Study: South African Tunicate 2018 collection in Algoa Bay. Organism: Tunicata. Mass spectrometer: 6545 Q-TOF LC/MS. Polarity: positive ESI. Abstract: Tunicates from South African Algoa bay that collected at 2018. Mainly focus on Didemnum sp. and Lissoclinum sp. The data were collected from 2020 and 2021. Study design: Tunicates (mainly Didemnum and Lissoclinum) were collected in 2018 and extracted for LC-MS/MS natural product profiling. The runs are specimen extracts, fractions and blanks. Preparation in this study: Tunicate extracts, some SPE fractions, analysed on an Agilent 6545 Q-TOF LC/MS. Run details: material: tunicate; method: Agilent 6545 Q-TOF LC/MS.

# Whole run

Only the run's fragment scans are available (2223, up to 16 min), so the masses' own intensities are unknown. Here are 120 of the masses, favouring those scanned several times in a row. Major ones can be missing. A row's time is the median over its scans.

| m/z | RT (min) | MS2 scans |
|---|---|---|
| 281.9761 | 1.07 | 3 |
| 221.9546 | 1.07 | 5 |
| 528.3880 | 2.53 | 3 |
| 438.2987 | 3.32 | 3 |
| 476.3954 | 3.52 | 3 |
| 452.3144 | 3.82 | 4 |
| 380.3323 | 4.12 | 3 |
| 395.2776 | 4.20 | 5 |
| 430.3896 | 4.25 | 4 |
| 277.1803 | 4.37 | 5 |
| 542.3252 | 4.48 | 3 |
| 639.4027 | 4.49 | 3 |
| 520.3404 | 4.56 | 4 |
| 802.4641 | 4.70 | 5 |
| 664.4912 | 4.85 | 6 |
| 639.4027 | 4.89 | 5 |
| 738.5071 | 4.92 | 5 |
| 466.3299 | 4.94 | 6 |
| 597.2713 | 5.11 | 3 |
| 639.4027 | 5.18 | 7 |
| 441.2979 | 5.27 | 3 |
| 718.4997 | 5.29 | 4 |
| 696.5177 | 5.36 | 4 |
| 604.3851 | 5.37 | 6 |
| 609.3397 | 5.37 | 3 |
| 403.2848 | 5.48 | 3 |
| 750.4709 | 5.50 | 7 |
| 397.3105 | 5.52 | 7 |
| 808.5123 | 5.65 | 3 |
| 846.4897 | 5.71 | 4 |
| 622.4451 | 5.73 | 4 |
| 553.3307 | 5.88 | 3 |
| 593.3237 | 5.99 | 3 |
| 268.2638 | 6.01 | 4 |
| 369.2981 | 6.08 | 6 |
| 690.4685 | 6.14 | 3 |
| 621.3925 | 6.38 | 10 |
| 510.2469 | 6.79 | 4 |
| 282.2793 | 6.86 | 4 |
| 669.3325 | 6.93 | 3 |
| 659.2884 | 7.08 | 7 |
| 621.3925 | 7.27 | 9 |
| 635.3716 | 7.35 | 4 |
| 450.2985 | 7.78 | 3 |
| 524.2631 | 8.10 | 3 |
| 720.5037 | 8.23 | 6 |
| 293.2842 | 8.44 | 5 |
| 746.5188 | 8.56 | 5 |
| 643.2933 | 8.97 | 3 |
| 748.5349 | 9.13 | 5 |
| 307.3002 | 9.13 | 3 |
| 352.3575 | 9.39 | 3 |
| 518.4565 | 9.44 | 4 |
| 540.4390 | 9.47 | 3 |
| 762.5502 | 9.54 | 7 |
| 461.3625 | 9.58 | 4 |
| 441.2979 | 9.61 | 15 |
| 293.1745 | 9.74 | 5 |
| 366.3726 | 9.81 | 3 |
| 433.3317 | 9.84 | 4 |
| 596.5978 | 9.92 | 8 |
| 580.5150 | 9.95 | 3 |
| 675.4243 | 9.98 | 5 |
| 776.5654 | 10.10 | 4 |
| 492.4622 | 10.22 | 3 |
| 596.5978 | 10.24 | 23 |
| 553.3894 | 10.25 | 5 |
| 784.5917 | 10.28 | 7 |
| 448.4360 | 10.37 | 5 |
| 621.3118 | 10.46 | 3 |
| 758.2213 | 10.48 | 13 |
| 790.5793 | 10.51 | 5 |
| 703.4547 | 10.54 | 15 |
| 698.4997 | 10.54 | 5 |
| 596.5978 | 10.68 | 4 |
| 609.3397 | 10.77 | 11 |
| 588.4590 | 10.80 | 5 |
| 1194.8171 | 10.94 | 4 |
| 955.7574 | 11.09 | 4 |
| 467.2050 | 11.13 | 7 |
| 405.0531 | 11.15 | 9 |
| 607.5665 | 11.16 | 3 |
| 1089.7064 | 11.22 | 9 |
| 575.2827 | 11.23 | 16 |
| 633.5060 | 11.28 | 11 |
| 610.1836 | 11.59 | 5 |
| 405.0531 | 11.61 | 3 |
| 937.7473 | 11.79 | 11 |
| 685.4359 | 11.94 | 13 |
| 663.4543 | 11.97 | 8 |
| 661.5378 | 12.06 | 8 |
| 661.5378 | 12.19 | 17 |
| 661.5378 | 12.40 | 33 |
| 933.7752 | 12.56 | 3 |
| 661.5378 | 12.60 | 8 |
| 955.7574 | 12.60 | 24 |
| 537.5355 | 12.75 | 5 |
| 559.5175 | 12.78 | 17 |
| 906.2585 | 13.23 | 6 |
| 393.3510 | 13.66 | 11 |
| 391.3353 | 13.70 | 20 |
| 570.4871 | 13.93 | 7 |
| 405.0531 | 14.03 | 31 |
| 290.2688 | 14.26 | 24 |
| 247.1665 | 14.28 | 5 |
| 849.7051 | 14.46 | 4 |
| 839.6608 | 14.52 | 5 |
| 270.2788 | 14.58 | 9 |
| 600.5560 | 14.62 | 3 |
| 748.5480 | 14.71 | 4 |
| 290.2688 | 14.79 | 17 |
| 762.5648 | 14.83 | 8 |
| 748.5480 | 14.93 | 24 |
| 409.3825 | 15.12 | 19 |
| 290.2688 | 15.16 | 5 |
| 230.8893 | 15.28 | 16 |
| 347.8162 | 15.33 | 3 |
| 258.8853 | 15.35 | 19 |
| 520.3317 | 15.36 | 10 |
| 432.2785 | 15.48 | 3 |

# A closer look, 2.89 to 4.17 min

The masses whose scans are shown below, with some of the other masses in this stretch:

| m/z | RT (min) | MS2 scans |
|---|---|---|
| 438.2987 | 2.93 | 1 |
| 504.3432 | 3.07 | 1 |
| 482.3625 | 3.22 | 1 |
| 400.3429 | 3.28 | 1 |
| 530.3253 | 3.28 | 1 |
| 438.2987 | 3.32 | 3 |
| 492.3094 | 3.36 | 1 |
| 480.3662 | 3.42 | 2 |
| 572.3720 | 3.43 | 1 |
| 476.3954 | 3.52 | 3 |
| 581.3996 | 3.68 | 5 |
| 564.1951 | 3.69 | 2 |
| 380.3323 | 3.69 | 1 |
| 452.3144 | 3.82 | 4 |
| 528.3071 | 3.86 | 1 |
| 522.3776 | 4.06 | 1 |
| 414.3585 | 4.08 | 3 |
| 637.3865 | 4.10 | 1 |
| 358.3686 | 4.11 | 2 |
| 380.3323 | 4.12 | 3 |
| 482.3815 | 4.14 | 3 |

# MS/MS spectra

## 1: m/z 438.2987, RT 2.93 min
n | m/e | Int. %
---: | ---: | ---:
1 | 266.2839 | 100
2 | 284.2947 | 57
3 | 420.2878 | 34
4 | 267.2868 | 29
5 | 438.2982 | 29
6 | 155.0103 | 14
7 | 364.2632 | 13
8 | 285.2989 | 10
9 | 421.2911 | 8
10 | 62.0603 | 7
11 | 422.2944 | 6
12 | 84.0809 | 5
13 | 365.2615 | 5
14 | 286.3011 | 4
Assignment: C21H44NO6P, [M+H]+: LPE O-16:1 or an isomer (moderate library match). (ether lysophosphatidylethanolamine)

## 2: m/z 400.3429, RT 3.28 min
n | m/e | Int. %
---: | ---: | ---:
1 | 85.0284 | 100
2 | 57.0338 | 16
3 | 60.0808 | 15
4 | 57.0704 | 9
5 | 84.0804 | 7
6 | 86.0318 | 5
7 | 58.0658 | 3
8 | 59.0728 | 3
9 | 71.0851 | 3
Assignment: Peaks explained: 85.0284 C4H5O2+, 60.0808 C3H10N+, 57.0704 C4H9+, 57.0338 C3H5O+. The ion is C23H46NO4+. Likely class: Fatty Acyls.

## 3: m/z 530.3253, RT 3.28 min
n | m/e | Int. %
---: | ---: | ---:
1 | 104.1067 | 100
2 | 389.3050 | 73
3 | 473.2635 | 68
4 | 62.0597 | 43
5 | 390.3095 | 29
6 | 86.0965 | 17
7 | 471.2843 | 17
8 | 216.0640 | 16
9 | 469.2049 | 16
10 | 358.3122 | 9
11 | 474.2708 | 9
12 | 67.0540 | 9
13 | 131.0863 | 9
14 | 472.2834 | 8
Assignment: Mass differences fit C2H8NO4P to 389.3050. Assigned product ions: 473.2635 C24H42O7P+, 389.3050 C25H41O3+, 104.1067 C5H14NO+. Tentatively the lipid LPE 22:4 (C27H48NO7P, [M+H]+).

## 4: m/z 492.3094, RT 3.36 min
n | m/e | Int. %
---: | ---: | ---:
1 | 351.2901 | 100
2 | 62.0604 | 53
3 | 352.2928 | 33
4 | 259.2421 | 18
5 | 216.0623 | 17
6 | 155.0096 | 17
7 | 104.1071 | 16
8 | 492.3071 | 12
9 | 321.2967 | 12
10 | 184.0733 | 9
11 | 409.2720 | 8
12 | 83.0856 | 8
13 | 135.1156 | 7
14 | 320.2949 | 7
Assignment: Peaks explained: 351.2901 C22H39O3+, 62.0604 C2H8NO+. The ion is C24H47NO7P+. Likely class: Glycerophospholipids.

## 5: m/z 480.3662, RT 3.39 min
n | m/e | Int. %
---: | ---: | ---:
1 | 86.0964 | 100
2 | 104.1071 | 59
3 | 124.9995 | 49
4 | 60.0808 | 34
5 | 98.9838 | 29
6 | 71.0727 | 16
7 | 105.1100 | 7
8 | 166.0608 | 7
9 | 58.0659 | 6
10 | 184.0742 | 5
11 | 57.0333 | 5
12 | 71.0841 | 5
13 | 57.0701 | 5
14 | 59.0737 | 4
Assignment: Low-mass fragments fit 104.1071 C5H14NO+, 86.0964 C5H12N+, 60.0808 C3H10N+, 58.0659 C3H8N+, 57.0333 C3H5O+. Often a marker: 104.1071 (choline); isomers are possible.

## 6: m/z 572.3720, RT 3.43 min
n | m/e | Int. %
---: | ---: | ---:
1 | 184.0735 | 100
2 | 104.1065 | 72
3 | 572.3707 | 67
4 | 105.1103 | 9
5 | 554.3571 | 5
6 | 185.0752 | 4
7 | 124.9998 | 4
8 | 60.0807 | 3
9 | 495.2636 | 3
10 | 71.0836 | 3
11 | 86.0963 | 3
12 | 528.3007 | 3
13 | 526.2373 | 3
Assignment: Assigned ions: 554.3571 C30H53NO6P+, 104.1065 C5H14NO+. Lipid: LPC 22:4 (C30H54NO7P, [M+H]+). Double-bond position and branching are not determined.

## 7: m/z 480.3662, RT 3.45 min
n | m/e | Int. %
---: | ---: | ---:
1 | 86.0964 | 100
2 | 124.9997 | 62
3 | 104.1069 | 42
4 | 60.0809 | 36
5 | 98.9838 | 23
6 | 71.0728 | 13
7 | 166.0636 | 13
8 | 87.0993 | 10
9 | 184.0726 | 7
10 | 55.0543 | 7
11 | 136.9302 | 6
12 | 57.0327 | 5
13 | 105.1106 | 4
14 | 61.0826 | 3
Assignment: Low-mass fragments fit 104.1069 C5H14NO+, 86.0964 C5H12N+, 60.0809 C3H10N+, 55.0543 C4H7+. Often a marker: 104.1069 (choline); isomers are possible.

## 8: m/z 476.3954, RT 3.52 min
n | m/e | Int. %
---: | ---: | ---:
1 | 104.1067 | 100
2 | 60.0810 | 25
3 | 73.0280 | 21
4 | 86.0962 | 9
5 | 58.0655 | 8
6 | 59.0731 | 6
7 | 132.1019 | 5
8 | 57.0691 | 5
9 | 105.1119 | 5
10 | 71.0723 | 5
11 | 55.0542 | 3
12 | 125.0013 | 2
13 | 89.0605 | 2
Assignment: Best ion formula, uncertain: C26H54NO6+. This scan alone may not settle the call.

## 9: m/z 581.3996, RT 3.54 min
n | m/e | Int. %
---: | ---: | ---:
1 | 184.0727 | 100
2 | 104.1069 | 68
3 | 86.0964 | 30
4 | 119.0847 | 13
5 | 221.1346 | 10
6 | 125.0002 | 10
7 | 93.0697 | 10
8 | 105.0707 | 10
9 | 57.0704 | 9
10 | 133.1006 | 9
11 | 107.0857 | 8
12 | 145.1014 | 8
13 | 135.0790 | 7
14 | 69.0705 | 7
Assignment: Low-mass fragments fit 119.0847 C9H11+, 105.0707 C8H9+, 104.1069 C5H14NO+, 93.0697 C7H9+, 86.0964 C5H12N+. Often a marker: 104.1069 (choline); isomers are possible.

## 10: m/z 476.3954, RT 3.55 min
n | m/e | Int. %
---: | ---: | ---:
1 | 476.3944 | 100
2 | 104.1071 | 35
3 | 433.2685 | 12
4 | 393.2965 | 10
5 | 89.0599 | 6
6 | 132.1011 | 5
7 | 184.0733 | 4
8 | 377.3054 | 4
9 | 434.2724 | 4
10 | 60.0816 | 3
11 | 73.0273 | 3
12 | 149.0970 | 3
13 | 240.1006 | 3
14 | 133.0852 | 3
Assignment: Best ion formula, uncertain: C26H54NO6+. This scan alone may not settle the call.

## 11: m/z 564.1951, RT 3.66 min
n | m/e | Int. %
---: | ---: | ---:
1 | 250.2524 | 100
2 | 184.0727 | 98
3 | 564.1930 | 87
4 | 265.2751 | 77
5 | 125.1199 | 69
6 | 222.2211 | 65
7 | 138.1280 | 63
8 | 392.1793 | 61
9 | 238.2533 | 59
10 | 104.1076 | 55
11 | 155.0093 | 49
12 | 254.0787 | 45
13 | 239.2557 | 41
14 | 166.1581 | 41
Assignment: Low-mass fragments fit 166.1581 C11H20N+, 138.1280 C9H16N+, 104.1076 C5H14NO+. Often a marker: 104.1076 (choline); isomers are possible.

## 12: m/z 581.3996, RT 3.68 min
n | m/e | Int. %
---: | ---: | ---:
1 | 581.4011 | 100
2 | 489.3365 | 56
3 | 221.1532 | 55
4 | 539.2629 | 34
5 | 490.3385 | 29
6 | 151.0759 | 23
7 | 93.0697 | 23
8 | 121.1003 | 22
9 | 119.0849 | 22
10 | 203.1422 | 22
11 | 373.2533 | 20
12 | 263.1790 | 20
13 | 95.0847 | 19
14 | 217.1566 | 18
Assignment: Low-mass fragments fit 151.0759 C9H11O2+, 121.1003 C9H13+, 119.0849 C9H11+, 95.0847 C7H11+, 93.0697 C7H9+.

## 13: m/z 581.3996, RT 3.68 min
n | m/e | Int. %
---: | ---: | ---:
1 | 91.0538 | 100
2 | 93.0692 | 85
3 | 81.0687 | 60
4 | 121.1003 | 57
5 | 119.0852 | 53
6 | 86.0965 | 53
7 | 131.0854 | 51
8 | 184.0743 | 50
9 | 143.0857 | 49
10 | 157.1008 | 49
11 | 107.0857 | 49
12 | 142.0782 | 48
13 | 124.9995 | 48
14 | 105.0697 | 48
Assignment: Low-mass fragments fit 121.1003 C9H13+, 119.0852 C9H11+, 93.0692 C7H9+, 91.0538 C7H7+, 86.0965 C5H12N+. Often a marker: 91.0538 (benzyl or tropylium); isomers are possible.

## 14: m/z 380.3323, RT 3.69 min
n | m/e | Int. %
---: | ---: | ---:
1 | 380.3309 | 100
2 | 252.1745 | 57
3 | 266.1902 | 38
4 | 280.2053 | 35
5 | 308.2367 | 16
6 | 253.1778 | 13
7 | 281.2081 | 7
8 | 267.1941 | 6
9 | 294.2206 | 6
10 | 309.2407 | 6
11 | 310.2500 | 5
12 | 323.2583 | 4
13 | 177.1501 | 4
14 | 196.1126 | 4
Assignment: Fragment formulas: 308.2367 C22H30N+, 280.2053 C20H26N+, 266.1902 C19H24N+, 252.1745 C18H22N+. Best ion formula, uncertain: C27H42N+.

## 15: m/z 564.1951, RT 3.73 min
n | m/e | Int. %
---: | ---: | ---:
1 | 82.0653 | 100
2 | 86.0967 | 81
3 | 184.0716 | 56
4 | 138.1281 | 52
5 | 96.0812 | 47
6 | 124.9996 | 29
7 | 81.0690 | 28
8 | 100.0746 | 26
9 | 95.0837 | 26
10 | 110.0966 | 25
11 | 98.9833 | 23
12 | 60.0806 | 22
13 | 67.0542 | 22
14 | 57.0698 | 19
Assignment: Low-mass fragments fit 138.1281 C9H16N+, 96.0812 C6H10N+, 86.0967 C5H12N+, 82.0653 C5H8N+, 81.0690 C6H9+. Tentative formulas, best first: C27H31N3NaO9+, score 0.09.

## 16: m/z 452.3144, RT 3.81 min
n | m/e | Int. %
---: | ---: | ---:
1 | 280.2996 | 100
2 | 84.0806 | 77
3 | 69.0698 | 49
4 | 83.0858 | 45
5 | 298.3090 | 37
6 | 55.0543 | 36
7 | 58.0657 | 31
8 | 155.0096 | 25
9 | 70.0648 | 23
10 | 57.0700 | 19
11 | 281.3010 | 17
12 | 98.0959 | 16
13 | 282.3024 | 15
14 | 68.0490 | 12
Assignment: Fragment formulas: 280.2996 C19H38N+, 84.0806 C5H10N+, 69.0698 C5H9+. Probably LPE O-17:1, C22H46NO6P, as [M+H]+.

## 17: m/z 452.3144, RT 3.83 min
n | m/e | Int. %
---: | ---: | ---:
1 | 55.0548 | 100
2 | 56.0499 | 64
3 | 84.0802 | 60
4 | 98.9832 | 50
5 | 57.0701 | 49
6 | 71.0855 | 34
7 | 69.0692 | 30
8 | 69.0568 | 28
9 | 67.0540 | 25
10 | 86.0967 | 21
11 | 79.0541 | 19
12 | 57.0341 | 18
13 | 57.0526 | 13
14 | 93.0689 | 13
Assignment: [M+H]+ of LPE O-17:1, C22H46NO6P. This scan alone may not settle the call.

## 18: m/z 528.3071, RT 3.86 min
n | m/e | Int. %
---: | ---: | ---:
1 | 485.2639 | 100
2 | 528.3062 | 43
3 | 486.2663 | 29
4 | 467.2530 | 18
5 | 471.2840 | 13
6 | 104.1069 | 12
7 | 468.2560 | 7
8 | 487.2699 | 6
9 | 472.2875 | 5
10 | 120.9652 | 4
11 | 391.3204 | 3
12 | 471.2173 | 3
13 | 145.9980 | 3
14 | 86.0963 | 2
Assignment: Fragments: 485.2639 C23H43NaO7P+, 471.2840 C23H45NaO6P+, 467.2530 C23H41NaO6P+. Tentatively the lipid LPE 20:2 (C25H48NO7P, [M+Na]+).

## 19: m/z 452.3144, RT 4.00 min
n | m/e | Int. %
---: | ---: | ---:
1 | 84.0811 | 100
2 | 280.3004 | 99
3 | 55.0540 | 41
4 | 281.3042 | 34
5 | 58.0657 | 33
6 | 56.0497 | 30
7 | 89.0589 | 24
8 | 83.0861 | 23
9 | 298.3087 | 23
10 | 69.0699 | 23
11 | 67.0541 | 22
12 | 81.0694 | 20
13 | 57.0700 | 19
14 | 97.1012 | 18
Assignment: Best ion formula, uncertain: C22H47NO6P+. This scan alone may not settle the call.

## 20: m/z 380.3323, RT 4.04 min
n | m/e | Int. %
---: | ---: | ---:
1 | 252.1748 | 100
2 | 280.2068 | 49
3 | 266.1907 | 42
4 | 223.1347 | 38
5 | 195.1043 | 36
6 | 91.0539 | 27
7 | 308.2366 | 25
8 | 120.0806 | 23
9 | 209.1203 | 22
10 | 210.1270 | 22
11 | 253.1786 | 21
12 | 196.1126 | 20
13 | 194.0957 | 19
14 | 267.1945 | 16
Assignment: Assigned product ions: 280.2068 C20H26N+, 266.1907 C19H24N+, 252.1748 C18H22N+. Likely formula C27H41N ([M+H]+, ion C27H42N+).

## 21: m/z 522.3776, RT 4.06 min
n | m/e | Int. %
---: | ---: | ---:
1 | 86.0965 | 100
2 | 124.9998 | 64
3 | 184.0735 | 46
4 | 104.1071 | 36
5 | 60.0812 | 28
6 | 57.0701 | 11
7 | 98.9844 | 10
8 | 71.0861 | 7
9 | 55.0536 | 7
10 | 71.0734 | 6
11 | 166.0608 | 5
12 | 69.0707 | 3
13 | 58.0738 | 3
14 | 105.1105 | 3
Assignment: Low-mass fragments fit 104.1071 C5H14NO+, 86.0965 C5H12N+, 71.0861 C5H11+, 60.0812 C3H10N+, 57.0701 C4H9+. Often a marker: 104.1071 (choline); isomers are possible.

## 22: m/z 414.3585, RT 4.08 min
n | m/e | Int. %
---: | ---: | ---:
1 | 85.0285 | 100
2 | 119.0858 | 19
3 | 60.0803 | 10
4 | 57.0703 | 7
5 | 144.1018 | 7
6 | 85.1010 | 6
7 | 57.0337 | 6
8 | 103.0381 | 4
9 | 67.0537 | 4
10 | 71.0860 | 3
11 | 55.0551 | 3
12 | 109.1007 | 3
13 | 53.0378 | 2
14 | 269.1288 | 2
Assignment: Fragments: 119.0858 C9H11+, 85.0285 C4H5O2+, 60.0803 C3H10N+, 57.0703 C4H9+. The ion is C24H48NO4+.

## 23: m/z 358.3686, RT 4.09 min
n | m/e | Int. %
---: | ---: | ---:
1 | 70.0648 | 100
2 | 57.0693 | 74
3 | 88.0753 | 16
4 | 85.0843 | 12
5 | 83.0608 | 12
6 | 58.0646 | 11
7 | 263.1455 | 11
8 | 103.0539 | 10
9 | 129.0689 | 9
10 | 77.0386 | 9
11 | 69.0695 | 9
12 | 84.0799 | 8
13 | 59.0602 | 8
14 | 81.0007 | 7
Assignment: Fragment formulas: 88.0753 C4H10NO+, 70.0648 C4H8N+, 58.0646 C3H8N+, 57.0693 C4H9+. Likely formula C22H47NO2 ([M+H]+, ion C22H48NO2+). Likely class: Fatty Acyls.
Structure candidates, most likely first:
Stearyldiethanolamine, CCCCCCCCCCCCCCCCCCN(CCO)CCO as [M+H]+ 9%
Butyl stearate, CCCCCCCCCCCCCCCCCC(=O)OCCCC as [M+NH4]+ 3%
not listed 88%

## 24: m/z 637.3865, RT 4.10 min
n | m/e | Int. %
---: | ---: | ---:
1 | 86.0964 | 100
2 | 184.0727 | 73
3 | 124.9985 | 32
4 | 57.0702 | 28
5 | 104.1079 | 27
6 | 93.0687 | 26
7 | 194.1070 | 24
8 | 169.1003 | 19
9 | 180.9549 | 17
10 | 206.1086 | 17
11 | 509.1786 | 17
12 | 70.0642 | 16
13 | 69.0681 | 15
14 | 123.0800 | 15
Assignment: Low-mass fragments fit 169.1003 C13H13+, 86.0964 C5H12N+, 70.0642 C4H8N+, 57.0702 C4H9+. Often a marker: 70.0642 (proline immonium); isomers are possible.

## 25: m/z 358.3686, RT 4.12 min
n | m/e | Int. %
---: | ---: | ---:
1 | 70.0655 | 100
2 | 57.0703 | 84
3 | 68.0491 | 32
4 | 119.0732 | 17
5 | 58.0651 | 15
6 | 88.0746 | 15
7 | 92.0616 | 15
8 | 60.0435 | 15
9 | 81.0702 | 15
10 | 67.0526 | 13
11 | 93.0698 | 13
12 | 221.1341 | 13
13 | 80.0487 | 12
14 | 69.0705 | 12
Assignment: Peaks explained: 70.0655 C4H8N+, 68.0491 C4H6N+, 58.0651 C3H8N+, 57.0703 C4H9+. Tentatively Stearyldiethanolamine, CCCCCCCCCCCCCCCCCCN(CCO)CCO or a related isomer (C22H47NO2, [M+H]+). Likely class: Organonitrogen compounds.

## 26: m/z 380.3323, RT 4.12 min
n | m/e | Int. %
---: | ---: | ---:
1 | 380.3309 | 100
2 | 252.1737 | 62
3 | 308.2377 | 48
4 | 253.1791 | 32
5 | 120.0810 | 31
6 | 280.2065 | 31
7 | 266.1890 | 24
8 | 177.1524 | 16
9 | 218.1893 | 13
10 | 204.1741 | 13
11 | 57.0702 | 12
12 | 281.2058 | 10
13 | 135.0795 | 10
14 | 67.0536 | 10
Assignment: Best ion formula, uncertain: C27H42N+. This scan alone may not settle the call.

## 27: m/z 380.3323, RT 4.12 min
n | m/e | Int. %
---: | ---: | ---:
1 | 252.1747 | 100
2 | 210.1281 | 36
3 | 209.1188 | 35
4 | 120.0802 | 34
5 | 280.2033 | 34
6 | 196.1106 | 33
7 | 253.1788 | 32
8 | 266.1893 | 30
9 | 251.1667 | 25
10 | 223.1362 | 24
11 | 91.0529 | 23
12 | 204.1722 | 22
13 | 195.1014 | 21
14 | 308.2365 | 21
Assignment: Best ion formula, uncertain: C27H42N+. This scan alone may not settle the call.

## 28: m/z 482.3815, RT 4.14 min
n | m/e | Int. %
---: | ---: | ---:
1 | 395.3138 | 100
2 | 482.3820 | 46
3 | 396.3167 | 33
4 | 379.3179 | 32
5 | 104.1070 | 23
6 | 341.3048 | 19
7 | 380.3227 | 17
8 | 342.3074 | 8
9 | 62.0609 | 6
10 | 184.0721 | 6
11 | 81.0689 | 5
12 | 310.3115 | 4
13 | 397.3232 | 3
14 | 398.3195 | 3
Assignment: Low-mass fragments fit 104.1070 C5H14NO+, 62.0609 C2H8NO+. Often a marker: 104.1070 (choline); isomers are possible.

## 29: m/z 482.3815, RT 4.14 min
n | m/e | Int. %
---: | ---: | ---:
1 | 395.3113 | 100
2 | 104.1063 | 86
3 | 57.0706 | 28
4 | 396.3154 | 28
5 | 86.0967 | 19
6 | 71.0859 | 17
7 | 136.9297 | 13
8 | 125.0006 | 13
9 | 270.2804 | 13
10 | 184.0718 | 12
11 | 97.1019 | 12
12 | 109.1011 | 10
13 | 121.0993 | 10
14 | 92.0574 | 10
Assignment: Low-mass fragments fit 104.1063 C5H14NO+, 97.1019 C7H13+, 86.0967 C5H12N+, 71.0859 C5H11+, 57.0706 C4H9+. Often a marker: 104.1063 (choline); isomers are possible.

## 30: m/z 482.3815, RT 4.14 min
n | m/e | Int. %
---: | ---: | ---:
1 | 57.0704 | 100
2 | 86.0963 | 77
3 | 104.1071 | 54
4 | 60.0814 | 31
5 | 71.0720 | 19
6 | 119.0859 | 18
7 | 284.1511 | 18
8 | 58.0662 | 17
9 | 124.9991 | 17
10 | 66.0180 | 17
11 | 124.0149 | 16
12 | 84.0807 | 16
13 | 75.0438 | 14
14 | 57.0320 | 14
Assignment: Low-mass fragments fit 119.0859 C9H11+, 104.1071 C5H14NO+, 86.0963 C5H12N+, 60.0814 C3H10N+, 57.0704 C4H9+. Often a marker: 104.1071 (choline), 86.0963 (leucine or isoleucine immonium); isomers are possible.

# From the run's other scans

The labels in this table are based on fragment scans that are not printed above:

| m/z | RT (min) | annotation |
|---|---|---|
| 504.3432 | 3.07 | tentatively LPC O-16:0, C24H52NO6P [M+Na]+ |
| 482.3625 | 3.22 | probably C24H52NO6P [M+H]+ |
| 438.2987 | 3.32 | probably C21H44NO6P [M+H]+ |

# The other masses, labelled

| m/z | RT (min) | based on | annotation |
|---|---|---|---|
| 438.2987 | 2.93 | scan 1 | tentatively LPE O-16:1 or an isomer, C21H44NO6P [M+H]+ |
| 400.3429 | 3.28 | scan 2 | C23H46NO4+ |
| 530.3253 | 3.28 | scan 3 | tentatively LPE 22:4, C27H48NO7P [M+H]+ |
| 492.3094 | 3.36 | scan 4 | C24H47NO7P+ |
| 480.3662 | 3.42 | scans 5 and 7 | unknown |
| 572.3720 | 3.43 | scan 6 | LPC 22:4, C30H54NO7P [M+H]+ |
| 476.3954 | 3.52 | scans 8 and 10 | tentatively C26H54NO6+ |
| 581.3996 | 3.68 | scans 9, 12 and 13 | unknown |
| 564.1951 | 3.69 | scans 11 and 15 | unknown |
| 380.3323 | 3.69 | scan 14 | tentatively C27H42N+ |
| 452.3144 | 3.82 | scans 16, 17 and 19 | likely LPE O-17:1, C22H46NO6P [M+H]+ |
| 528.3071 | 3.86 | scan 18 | tentatively LPE 20:2, C25H48NO7P [M+Na]+ |
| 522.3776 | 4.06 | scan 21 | unknown |
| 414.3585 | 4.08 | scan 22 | C24H48NO4+ |
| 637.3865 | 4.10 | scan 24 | unknown |
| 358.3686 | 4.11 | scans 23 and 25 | tentatively Stearyldiethanolamine or an isomer, C22H47NO2 [M+H]+, usually a lab contaminant |
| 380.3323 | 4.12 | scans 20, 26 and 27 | probably C27H41N [M+H]+ |
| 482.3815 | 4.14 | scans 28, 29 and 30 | unknown |